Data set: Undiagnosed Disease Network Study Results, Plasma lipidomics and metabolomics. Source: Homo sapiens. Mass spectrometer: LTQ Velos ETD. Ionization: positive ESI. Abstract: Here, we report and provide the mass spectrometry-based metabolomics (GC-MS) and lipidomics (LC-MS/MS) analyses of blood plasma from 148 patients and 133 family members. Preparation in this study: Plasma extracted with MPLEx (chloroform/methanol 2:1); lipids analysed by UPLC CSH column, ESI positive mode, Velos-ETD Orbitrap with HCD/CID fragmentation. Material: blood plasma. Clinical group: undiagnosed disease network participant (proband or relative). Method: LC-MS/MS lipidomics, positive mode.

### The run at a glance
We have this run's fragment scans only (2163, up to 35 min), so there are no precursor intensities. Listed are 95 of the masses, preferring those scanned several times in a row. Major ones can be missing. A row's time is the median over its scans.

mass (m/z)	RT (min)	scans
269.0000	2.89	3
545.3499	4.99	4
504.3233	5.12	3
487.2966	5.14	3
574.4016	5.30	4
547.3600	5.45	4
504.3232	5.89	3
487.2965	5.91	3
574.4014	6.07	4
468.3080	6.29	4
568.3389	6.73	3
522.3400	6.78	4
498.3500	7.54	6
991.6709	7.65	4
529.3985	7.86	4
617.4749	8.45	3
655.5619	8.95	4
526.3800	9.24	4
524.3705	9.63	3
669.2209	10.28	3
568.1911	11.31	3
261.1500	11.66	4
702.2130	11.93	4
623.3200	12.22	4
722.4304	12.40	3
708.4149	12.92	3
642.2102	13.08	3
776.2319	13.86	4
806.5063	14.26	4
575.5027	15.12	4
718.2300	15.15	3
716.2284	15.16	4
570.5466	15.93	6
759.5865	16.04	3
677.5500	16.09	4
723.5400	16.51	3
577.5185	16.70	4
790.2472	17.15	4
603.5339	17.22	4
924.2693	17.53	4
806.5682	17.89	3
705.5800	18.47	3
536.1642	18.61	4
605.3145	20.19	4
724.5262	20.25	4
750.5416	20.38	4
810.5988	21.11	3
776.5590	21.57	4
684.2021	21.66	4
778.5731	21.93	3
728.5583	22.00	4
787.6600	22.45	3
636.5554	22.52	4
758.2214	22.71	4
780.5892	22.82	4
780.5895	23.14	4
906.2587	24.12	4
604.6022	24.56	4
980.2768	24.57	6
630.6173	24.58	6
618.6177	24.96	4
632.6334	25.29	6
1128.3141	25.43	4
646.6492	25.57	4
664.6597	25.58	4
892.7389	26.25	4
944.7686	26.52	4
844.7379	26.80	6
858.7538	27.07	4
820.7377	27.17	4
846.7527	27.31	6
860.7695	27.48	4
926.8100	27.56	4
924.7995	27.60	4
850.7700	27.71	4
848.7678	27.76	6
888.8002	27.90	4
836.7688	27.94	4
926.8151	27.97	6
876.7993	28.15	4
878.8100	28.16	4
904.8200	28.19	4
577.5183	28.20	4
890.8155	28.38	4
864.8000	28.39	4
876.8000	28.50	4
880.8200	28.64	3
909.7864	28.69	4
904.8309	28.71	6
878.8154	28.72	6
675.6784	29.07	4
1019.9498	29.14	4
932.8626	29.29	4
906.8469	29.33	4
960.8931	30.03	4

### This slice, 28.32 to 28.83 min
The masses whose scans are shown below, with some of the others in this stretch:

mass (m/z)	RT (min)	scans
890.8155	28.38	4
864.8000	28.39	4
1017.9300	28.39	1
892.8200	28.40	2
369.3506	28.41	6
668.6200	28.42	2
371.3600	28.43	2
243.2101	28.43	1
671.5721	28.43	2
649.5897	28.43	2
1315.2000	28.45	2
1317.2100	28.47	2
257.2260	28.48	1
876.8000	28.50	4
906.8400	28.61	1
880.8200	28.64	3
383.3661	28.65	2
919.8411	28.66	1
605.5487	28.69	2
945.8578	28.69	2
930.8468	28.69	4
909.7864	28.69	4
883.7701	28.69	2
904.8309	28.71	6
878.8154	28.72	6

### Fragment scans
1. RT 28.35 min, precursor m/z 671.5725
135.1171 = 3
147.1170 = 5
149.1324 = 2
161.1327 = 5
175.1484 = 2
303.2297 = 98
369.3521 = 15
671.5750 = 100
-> A weak lead: CE 18:2, C45H76O2, [M+Na]+.
Peak formulas, by exact mass:
671.5750 C45H76NaO2+ (precursor)
369.3521 C27H45+
303.2297 C18H32NaO2+
161.1327 C12H17+
147.1170 C11H15+

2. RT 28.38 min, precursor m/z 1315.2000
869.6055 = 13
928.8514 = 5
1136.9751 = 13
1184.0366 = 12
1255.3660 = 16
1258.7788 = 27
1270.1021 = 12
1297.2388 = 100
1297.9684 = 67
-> The ion is C90H156NO4+. Another ion of the same compound would help confirm this.

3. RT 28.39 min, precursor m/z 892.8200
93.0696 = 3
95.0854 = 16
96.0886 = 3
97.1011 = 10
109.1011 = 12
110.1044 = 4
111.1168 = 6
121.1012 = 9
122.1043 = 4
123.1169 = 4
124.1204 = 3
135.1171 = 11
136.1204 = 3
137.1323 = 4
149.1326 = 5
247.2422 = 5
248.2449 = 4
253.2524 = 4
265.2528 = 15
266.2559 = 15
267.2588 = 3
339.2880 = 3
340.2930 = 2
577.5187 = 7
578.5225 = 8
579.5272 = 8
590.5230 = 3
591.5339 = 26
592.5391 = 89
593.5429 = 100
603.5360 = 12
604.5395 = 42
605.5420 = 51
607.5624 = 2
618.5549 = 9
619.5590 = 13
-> The ion is C56H108NO6+. What was isolated is the M+2 isotope of that ion.

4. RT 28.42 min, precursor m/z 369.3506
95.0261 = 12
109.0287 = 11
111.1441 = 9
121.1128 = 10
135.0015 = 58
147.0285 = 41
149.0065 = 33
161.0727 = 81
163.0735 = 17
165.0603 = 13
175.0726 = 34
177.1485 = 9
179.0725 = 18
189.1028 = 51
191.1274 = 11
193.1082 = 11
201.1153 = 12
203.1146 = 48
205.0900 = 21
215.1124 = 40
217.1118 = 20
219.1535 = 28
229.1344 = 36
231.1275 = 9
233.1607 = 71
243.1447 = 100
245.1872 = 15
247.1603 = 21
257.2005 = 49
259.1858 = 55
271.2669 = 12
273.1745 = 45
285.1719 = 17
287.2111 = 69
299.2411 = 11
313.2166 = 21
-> The ion is C27H45+. This scan alone may not settle the call. Much of the strong signal is not assigned to this ion.

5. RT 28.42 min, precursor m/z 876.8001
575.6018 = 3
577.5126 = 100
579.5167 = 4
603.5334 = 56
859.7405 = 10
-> The ion is C55H106NO6+. This scan alone may not settle the call. Much of the strong signal is not assigned to this ion.

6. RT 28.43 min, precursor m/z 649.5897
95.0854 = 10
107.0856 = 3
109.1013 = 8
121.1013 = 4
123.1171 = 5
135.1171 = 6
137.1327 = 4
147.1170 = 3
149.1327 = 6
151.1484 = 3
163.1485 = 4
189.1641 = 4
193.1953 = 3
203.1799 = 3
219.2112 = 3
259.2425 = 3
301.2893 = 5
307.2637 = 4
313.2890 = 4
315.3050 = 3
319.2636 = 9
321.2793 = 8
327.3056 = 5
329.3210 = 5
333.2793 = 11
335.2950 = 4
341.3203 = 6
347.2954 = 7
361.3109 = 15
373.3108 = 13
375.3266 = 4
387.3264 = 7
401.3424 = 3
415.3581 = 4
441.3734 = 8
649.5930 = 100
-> Appears at about the same time as scan 1, and together they fit one molecule, C45H76O2, as [M+Na]+ there and [M+H]+ here. A weak lead: CE 18:2, C45H76O2, [M+H]+.
Peak formulas, by exact mass:
649.5930 C45H77O2+ (precursor)
441.3734 C30H49O2+
415.3581 C28H47O2+
401.3424 C27H45O2+
387.3264 C26H43O2+
375.3266 C25H43O2+
373.3108 C25H41O2+
361.3109 C24H41O2+
347.2954 C23H39O2+
341.3203 C25H41+
335.2950 C22H39O2+
333.2793 C22H37O2+
329.3210 C24H41+
327.3056 C24H39+
321.2793 C21H37O2+
319.2636 C21H35O2+
315.3050 C23H39+
313.2890 C23H37+
307.2637 C20H35O2+
301.2893 C22H37+
259.2425 C19H31+
219.2112 C16H27+
203.1799 C15H23+
193.1953 C14H25+
189.1641 C14H21+
163.1485 C12H19+
151.1484 C11H19+
149.1327 C11H17+
147.1170 C11H15+
137.1327 C10H17+
135.1171 C10H15+
123.1171 C9H15+
121.1013 C9H13+
109.1013 C8H13+
107.0856 C8H11+
95.0854 C7H11+

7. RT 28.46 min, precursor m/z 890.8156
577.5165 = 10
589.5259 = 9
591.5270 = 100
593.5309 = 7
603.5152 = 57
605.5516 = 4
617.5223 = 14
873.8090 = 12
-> The ion is C56H108NO6+.

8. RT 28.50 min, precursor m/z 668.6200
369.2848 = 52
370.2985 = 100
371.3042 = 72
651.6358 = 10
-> Ion formula probably C41H82NO5+. This scan alone may not settle the call.

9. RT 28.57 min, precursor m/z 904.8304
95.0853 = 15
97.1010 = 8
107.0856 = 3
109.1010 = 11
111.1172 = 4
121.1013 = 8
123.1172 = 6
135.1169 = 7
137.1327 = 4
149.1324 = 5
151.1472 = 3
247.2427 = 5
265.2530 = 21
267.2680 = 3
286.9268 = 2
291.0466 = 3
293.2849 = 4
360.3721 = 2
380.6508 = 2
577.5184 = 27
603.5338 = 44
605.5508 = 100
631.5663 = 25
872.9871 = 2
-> [M+NH4]+ of TG 54:2, C57H106O6 (rule-based lipid annotation).
Peak formulas, by exact mass:
631.5663 C41H75O4+
605.5508 C39H73O4+
603.5338 C39H71O4+
577.5184 C37H69O4+
265.2530 C18H33O+
247.2427 C18H31+
149.1324 C11H17+
135.1169 C10H15+
123.1172 C9H15+
121.1013 C9H13+
111.1172 C8H15+
109.1010 C8H13+
97.1010 C7H13+
95.0853 C7H11+

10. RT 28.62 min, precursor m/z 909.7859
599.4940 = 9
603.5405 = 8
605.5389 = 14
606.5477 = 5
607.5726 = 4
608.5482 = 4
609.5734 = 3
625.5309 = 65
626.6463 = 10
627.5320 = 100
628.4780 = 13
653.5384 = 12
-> Appears at about the same time as scan 9, and together they fit one molecule, C57H106O6, as [M+NH4]+ there and [M+Na]+ here. So this ion is probably C57H106NaO6+.

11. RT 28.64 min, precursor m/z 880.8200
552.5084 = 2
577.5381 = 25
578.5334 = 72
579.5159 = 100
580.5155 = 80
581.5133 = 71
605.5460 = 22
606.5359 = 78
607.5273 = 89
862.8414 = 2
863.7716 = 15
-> Ion formula probably C55H108NO6+. What was isolated is the M+2 isotope of that ion.

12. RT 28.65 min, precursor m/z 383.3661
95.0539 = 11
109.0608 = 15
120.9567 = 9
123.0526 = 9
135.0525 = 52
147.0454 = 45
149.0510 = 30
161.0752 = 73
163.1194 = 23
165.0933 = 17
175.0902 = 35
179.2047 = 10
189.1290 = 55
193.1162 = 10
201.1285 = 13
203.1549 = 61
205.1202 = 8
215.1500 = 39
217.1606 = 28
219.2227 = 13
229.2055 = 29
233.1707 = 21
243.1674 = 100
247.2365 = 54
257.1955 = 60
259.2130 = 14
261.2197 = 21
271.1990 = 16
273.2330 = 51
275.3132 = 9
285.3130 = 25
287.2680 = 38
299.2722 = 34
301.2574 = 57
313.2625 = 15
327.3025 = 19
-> The ion is C28H47+. This scan alone may not settle the call. Much of the strong signal is not assigned to this ion.

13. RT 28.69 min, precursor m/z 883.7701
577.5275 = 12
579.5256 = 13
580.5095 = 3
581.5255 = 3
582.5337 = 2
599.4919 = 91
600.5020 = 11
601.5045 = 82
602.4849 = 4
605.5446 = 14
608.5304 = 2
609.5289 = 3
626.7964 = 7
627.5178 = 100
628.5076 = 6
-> Ion formula probably C55H104NaO6+. This scan alone may not settle the call. Much of the strong signal is not assigned to this ion.

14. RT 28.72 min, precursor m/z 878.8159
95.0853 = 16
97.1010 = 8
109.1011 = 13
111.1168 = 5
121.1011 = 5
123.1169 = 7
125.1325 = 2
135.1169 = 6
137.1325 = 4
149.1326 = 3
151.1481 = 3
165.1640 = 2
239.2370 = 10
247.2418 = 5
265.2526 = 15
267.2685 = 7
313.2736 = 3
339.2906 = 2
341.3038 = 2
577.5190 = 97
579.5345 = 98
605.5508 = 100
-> Level 3: TG 52:1 | C55H104O6 | [M+NH4]+.
Peak formulas, by exact mass:
605.5508 C39H73O4+
579.5345 C37H71O4+
577.5190 C37H69O4+
267.2685 C18H35O+
265.2526 C18H33O+
247.2418 C18H31+
239.2370 C16H31O+
137.1325 C10H17+
135.1169 C10H15+
123.1169 C9H15+
121.1011 C9H13+
111.1168 C8H15+
109.1011 C8H13+
97.1010 C7H13+
95.0853 C7H11+

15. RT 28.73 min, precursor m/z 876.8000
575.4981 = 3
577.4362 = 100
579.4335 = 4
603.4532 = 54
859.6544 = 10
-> Ion formula probably C55H106NO6+. Much of the strong signal is not assigned to this ion.

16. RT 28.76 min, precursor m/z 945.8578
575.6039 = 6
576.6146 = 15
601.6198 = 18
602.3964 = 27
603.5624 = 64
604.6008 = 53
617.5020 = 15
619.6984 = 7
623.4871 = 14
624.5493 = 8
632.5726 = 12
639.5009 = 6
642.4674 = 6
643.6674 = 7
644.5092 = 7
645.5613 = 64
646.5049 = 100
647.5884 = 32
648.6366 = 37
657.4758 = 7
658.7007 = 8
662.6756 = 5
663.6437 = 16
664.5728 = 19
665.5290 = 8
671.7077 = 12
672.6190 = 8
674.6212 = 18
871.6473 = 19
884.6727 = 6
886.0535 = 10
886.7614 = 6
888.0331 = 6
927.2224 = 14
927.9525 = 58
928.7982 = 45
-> Ion formula probably C59H113N2O6+. Another ion of the same compound would help confirm this.

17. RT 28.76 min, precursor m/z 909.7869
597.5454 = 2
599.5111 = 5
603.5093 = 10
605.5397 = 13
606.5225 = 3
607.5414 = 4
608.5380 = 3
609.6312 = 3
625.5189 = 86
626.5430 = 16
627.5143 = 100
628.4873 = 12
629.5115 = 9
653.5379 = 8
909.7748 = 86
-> Elutes with scan 9, and together they fit one molecule, C57H106O6, as [M+NH4]+ there and [M+Na]+ here. That would make the ion C57H106NaO6+.

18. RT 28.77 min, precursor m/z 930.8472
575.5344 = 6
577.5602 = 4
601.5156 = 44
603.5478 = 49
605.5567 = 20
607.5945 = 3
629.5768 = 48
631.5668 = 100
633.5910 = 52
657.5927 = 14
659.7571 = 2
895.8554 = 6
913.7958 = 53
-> The ion is C59H112NO6+.

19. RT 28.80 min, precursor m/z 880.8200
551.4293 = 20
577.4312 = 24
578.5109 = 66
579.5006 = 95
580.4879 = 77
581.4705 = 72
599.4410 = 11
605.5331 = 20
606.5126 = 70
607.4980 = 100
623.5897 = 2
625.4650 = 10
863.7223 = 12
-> Ion formula probably C55H108NO6+. What was isolated is the M+2 isotope of that ion.

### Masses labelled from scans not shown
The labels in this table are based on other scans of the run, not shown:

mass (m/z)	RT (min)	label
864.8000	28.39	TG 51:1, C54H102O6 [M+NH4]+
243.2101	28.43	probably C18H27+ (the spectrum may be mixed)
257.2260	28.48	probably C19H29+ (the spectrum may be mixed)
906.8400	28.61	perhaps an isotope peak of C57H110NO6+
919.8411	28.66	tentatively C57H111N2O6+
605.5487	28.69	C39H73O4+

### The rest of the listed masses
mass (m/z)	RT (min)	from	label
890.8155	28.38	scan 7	probably C56H108NO6+
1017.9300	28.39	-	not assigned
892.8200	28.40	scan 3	perhaps an isotope peak of C56H108NO6+
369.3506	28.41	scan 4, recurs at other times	probably C27H45+ (the spectrum may be mixed) (perhaps background, or a peak's tail)
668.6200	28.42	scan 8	tentatively C41H82NO5+
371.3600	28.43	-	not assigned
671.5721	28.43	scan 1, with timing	probably [M+Na]+ of the molecule that gives 649.5897 (tentatively CE 18:2)
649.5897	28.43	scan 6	tentatively CE 18:2, C45H76O2 [M+H]+
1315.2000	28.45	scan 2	probably C90H156NO4+
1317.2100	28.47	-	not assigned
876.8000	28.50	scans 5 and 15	probably C55H106NO6+ (the spectrum may be mixed)
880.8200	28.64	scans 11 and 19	perhaps an isotope peak of C55H108NO6+
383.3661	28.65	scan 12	probably C28H47+ (the spectrum may be mixed)
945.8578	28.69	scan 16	tentatively C59H113N2O6+
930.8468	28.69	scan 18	probably C59H112NO6+
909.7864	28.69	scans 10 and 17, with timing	probably [M+Na]+ of the molecule that gives 904.8309 (TG 54:2)
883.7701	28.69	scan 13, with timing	probably [M+Na]+ of the molecule that gives 878.8154 (TG 52:1)
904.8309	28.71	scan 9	TG 54:2, C57H106O6 [M+NH4]+
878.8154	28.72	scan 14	TG 52:1, C55H104O6 [M+NH4]+

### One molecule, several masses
- At 28.43 min, 2 masses probably come from one molecule, tentatively CE 18:2 (C45H76O2): 649.5897 [M+H]+ and 671.5721 [M+Na]+.
- At 28.71 min, 2 masses probably come from one molecule, TG 54:2 (C57H106O6): 904.8309 [M+NH4]+ and 909.7864 [M+Na]+.
- At 28.72 min, 2 masses probably come from one molecule, TG 52:1 (C55H104O6): 878.8154 [M+NH4]+ and 883.7701 [M+Na]+.